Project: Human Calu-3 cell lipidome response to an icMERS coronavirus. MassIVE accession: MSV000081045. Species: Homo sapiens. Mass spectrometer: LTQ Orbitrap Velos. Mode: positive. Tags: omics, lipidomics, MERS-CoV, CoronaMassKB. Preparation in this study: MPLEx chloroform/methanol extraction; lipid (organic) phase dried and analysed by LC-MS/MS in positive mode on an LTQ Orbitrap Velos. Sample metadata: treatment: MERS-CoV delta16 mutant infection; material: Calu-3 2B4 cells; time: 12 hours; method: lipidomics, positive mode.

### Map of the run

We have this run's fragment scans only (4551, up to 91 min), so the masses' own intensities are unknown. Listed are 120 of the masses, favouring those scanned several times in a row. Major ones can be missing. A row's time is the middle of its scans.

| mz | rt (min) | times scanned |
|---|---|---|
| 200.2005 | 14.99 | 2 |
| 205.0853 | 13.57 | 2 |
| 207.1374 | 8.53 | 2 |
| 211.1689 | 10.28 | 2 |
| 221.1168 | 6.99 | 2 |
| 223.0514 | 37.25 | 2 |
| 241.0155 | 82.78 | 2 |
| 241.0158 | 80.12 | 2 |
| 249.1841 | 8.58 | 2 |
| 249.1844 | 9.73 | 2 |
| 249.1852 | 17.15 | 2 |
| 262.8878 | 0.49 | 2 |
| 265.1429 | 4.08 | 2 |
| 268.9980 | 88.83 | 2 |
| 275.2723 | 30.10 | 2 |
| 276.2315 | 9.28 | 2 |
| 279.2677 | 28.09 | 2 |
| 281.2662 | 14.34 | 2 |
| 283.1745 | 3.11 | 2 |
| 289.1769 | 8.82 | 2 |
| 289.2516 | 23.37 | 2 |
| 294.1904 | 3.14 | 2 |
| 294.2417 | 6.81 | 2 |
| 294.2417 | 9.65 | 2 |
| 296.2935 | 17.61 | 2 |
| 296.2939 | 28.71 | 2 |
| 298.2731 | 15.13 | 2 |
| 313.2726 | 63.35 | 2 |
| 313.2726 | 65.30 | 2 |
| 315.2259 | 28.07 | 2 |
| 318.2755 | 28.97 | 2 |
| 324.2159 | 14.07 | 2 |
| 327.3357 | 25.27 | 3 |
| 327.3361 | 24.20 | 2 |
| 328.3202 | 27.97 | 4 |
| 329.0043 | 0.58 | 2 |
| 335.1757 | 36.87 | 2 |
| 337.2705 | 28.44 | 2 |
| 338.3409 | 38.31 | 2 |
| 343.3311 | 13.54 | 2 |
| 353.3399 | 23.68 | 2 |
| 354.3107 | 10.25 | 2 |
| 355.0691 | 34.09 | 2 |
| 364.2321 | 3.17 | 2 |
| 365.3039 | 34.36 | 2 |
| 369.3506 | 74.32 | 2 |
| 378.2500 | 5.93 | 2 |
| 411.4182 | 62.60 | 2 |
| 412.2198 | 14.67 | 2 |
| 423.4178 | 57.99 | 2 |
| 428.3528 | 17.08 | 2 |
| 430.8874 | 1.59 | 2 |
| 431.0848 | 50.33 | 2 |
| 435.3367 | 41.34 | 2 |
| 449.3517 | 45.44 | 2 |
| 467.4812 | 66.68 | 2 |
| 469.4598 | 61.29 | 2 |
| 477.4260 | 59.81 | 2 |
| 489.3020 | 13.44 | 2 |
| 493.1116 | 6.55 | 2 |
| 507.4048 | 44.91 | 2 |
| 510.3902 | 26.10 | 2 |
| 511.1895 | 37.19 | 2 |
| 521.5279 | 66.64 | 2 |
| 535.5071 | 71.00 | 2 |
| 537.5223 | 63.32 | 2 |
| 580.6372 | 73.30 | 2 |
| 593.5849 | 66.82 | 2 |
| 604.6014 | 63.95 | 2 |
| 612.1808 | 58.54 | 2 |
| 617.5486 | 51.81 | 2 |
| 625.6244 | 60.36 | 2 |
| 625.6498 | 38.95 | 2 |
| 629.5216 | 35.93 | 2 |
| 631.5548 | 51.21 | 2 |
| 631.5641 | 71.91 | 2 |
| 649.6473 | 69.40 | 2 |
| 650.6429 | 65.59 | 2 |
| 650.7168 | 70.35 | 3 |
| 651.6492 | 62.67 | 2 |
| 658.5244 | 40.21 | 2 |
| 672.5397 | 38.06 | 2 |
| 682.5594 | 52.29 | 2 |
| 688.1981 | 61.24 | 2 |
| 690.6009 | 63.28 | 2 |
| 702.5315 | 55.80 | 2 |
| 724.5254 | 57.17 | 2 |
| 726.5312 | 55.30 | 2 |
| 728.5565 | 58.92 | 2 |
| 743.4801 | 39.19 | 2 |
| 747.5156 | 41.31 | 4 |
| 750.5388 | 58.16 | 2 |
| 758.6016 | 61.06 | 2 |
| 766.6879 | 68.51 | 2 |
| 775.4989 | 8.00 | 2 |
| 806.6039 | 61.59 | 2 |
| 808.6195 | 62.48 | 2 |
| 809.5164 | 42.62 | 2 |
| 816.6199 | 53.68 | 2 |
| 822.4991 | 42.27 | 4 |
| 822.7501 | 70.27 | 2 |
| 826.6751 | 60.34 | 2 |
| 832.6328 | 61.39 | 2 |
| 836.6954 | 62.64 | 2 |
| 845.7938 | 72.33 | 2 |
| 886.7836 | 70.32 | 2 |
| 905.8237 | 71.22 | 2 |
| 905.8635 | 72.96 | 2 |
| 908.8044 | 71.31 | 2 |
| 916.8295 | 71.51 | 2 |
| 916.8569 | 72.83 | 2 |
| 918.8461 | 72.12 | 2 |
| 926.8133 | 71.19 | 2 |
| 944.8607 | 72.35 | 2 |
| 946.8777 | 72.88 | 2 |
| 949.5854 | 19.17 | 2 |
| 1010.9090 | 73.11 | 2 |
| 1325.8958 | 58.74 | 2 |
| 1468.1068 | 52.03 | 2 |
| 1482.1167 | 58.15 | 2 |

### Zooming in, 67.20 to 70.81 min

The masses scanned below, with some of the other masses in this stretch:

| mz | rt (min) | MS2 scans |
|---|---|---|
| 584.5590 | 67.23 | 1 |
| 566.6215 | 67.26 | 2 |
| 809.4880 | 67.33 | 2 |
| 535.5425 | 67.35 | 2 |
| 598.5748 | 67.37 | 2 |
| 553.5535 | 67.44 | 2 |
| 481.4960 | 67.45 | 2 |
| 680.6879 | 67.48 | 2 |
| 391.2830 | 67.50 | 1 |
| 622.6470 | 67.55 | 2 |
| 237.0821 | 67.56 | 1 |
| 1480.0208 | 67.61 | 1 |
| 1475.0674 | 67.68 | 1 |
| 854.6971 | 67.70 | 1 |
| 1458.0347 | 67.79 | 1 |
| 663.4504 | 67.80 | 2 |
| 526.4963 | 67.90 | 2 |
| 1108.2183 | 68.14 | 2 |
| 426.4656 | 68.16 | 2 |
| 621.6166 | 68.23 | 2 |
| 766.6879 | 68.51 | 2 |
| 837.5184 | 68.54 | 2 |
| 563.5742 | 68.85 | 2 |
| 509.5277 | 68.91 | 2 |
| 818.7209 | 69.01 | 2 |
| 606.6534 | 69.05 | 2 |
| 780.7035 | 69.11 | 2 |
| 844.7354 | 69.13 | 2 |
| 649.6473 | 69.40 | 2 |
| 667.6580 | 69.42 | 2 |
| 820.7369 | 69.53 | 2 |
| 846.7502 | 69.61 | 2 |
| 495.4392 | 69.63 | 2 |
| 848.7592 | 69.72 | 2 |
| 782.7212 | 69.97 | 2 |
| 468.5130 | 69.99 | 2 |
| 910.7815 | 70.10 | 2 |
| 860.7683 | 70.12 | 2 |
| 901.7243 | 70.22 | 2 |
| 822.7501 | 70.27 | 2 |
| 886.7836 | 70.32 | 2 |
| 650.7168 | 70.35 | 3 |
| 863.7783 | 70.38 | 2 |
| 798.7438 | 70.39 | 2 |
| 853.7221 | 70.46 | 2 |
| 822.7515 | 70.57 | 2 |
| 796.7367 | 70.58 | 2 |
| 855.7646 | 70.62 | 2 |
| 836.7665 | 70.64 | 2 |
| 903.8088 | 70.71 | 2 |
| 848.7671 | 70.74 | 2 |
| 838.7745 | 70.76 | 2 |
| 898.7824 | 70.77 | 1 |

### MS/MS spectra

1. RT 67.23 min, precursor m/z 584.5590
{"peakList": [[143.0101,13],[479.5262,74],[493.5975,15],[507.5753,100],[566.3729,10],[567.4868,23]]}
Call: Tentative composition C36H74NO4+.

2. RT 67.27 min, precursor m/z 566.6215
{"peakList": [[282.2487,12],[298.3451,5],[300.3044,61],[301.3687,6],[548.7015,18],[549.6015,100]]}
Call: Tentative composition C38H80NO+. A better scan would help confirm this.

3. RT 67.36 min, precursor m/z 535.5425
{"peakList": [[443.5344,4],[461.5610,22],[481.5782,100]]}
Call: Likely inorganic or metal-containing ion. A better scan would help confirm this. Confidence 0.78.

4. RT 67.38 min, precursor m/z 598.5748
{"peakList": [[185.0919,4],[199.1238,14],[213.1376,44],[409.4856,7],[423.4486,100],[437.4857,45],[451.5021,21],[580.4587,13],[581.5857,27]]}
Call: Tentative composition C37H76NO4+. A better scan would help confirm this. Some main peaks are unassigned, so the spectrum may be mixed.

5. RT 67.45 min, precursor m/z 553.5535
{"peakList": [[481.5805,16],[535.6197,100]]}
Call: Likely inorganic or metal-containing ion. A better scan would help confirm this. Confidence 0.78.

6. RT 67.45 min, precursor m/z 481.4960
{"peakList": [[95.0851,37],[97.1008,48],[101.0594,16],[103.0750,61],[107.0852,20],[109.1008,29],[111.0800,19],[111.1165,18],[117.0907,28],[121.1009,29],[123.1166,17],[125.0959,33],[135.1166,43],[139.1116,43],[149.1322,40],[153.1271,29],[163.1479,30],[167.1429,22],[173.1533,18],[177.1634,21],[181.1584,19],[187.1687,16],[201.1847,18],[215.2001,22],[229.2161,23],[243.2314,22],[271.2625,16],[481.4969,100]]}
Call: Tentatively Methyl hentriacontanoate, CCCCCCCCCCCCCCCCCCCCCCCCCCCCCCC(=O)OC or a related isomer (C32H64O2, [M+H]+). Confidence 0.51.
Assigned peaks:
- m/z 481.4969 C32H65O2+ (precursor)
- m/z 271.2625 C17H35O2+
- m/z 243.2314 C15H31O2+
- m/z 229.2161 C14H29O2+
- m/z 215.2001 C13H27O2+
- m/z 201.1847 C12H25O2+
- m/z 187.1687 C11H23O2+
- m/z 181.1584 C12H21O+
- m/z 177.1634 C13H21+
- m/z 173.1533 C10H21O2+
- m/z 167.1429 C11H19O+
- m/z 163.1479 C12H19+
- m/z 153.1271 C10H17O+
- m/z 149.1322 C11H17+
- m/z 139.1116 C9H15O+
- m/z 135.1166 C10H15+
- m/z 125.0959 C8H13O+
- m/z 123.1166 C9H15+
- m/z 121.1009 C9H13+
- m/z 117.0907 C6H13O2+
- m/z 111.1165 C8H15+
- m/z 111.0800 C7H11O+
- m/z 109.1008 C8H13+
- m/z 107.0852 C8H11+
- m/z 103.0750 C5H11O2+
- m/z 101.0594 C5H9O2+
- m/z 97.1008 C7H13+
- m/z 95.0851 C7H11+
Possible structures for C32H64O2 [M+H]+ (probability):
- Methyl hentriacontanoate, CCCCCCCCCCCCCCCCCCCCCCCCCCCCCCC(=O)OC 21%
- ethyl triacontanoate, CCCCCCCCCCCCCCCCCCCCCCCCCCCCCC(=O)OCC 5%
- hexyl hexacosanoate, CCCCCCCCCCCCCCCCCCCCCCCCCC(=O)OCCCCCC 4%
- not listed 70%

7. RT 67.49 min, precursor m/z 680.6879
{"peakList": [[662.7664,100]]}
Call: Composition C44H90NO3+; not identified further. A better scan would help confirm this. Some main peaks are unassigned, so the spectrum may be mixed.

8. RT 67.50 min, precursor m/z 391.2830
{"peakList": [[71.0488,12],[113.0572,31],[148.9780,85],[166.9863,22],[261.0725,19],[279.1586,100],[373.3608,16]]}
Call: Likely formula C24H38O4 ([M+H]+, ion C24H39O4+). Some main peaks are unassigned, so the spectrum may be mixed.

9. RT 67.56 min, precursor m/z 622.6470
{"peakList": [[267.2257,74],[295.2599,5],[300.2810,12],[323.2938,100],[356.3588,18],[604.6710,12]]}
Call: Tentative composition C41H84NO2+.

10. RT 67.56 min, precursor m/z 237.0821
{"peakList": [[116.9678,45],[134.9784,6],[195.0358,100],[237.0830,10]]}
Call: Likely inorganic or metal-containing ion. Confidence 0.93.

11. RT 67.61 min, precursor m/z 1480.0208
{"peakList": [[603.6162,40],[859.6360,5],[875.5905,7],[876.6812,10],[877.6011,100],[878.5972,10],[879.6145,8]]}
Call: Tentative composition C81H150NaO17P2+. A better scan would help confirm this. Some main peaks are unassigned, so the spectrum may be mixed.

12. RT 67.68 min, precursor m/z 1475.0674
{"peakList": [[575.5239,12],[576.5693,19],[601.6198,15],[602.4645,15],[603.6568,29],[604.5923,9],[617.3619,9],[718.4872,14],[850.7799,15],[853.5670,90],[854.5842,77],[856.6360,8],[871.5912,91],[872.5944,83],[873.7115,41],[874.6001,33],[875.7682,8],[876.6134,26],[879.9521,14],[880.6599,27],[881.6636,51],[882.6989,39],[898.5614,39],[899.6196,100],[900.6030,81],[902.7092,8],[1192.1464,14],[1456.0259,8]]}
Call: Tentative composition C81H154NO17P2+. A better scan would help confirm this. Some main peaks are unassigned, so the spectrum may be mixed.

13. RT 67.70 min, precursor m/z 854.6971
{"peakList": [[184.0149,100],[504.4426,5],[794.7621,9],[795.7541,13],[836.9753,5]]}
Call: Tentative composition C50H97NO7P+. Confidence 0.61.
Assigned peaks:
- m/z 184.0149 C7H7NO3P+

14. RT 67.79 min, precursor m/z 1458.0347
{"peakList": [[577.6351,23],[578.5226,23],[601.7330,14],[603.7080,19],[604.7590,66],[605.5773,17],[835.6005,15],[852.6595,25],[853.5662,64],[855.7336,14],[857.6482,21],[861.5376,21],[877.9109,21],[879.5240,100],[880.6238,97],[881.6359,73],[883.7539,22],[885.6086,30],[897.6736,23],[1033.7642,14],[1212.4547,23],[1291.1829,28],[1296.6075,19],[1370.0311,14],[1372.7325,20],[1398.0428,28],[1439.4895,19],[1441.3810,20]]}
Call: Tentative composition C81H151O17P2+. Another ion of the same compound would help confirm this. Some main peaks are unassigned, so the spectrum may be mixed.

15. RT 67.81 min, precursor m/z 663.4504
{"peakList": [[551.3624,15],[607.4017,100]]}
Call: Composition C42H64O4P+; not identified further. A better scan would help confirm this.

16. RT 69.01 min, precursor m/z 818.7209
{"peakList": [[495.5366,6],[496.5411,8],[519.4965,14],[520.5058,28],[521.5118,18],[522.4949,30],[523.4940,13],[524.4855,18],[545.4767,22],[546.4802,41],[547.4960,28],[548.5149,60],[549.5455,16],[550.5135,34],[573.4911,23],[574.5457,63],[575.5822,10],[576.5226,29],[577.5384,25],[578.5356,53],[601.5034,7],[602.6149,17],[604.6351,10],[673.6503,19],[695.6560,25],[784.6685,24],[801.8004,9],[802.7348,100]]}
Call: Tentative composition C51H96NO6+.

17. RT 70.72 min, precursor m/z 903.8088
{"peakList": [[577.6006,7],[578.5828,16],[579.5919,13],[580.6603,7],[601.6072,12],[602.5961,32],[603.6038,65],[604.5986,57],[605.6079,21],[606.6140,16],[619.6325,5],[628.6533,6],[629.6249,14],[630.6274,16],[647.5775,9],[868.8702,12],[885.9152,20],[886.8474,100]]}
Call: Tentative composition C56H107N2O6+. Another ion of the same compound would help confirm this.

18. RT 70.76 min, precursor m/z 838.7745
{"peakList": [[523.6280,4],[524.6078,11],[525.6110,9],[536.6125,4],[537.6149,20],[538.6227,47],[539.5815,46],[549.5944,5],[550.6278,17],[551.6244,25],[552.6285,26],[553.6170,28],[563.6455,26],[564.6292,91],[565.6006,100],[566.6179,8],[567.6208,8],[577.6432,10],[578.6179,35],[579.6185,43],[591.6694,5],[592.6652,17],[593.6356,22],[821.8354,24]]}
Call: Tentative composition C52H102NO6+. The selected precursor is its M+2 isotope peak.

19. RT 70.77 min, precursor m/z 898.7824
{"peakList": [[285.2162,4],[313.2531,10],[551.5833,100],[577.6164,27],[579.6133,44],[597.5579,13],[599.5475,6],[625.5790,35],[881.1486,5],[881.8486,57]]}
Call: Tentative composition C57H104NO6+.

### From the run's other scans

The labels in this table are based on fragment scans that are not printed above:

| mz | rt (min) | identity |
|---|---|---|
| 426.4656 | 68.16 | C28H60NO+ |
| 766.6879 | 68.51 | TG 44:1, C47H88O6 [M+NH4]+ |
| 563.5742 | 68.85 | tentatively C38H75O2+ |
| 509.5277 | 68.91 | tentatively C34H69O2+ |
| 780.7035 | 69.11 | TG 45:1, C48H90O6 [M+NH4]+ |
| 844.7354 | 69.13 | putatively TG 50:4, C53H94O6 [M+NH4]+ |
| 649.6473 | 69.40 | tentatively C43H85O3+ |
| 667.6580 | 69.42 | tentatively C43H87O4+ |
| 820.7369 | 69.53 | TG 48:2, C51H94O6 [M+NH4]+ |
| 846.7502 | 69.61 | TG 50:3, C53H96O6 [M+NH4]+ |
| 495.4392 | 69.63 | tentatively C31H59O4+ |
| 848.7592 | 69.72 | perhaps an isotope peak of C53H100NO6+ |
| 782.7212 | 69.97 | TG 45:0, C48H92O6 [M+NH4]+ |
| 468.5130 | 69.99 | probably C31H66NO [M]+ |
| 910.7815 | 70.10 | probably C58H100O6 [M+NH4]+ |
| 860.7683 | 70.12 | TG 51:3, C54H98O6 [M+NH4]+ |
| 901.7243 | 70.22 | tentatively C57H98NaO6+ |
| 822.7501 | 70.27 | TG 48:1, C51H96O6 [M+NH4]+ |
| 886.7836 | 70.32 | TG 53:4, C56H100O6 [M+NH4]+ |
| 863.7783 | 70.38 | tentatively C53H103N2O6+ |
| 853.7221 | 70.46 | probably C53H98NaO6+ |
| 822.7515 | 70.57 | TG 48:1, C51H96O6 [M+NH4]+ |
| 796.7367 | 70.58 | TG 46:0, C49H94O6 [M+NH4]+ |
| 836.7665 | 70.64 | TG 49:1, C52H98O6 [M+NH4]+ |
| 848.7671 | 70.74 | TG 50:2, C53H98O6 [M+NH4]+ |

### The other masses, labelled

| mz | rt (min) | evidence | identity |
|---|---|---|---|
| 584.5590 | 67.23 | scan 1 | tentatively C36H74NO4+ |
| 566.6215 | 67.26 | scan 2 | tentatively C38H80NO+ |
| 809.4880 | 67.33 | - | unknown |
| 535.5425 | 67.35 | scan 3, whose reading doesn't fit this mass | unknown |
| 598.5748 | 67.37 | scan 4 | tentatively C37H76NO4+ (the spectrum may be mixed) |
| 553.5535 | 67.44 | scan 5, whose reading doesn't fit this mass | unknown |
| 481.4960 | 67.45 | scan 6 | tentatively Methyl hentriacontanoate or an isomer, C32H64O2 [M+H]+ |
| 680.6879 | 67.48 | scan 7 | probably C44H90NO3+ (the spectrum may be mixed) |
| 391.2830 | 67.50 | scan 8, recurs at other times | probably C24H38O4 [M+H]+ (the spectrum may be mixed) (perhaps background, or a peak's tail) |
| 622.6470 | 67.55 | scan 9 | tentatively C41H84NO2+ |
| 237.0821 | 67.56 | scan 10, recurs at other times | probably an inorganic or metal-containing ion (perhaps background, or a peak's tail) |
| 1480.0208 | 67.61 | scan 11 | tentatively C81H150NaO17P2+ (the spectrum may be mixed) |
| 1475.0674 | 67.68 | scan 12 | tentatively C81H154NO17P2+ (the spectrum may be mixed) |
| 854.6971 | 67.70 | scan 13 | tentatively C50H97NO7P+ |
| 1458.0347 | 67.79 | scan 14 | tentatively C81H151O17P2+ (the spectrum may be mixed) |
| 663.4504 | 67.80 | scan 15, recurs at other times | probably C42H64O4P+ (perhaps background, or a peak's tail) |
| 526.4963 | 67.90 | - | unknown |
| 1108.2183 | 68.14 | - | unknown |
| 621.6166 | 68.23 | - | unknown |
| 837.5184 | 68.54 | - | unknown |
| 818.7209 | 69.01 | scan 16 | tentatively C51H96NO6+ |
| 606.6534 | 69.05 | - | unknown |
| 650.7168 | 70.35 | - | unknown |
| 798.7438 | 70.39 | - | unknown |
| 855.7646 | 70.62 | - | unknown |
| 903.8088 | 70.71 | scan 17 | tentatively C56H107N2O6+ |
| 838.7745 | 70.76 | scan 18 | perhaps an isotope peak of C52H102NO6+ |
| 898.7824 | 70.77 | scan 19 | tentatively C57H104NO6+ |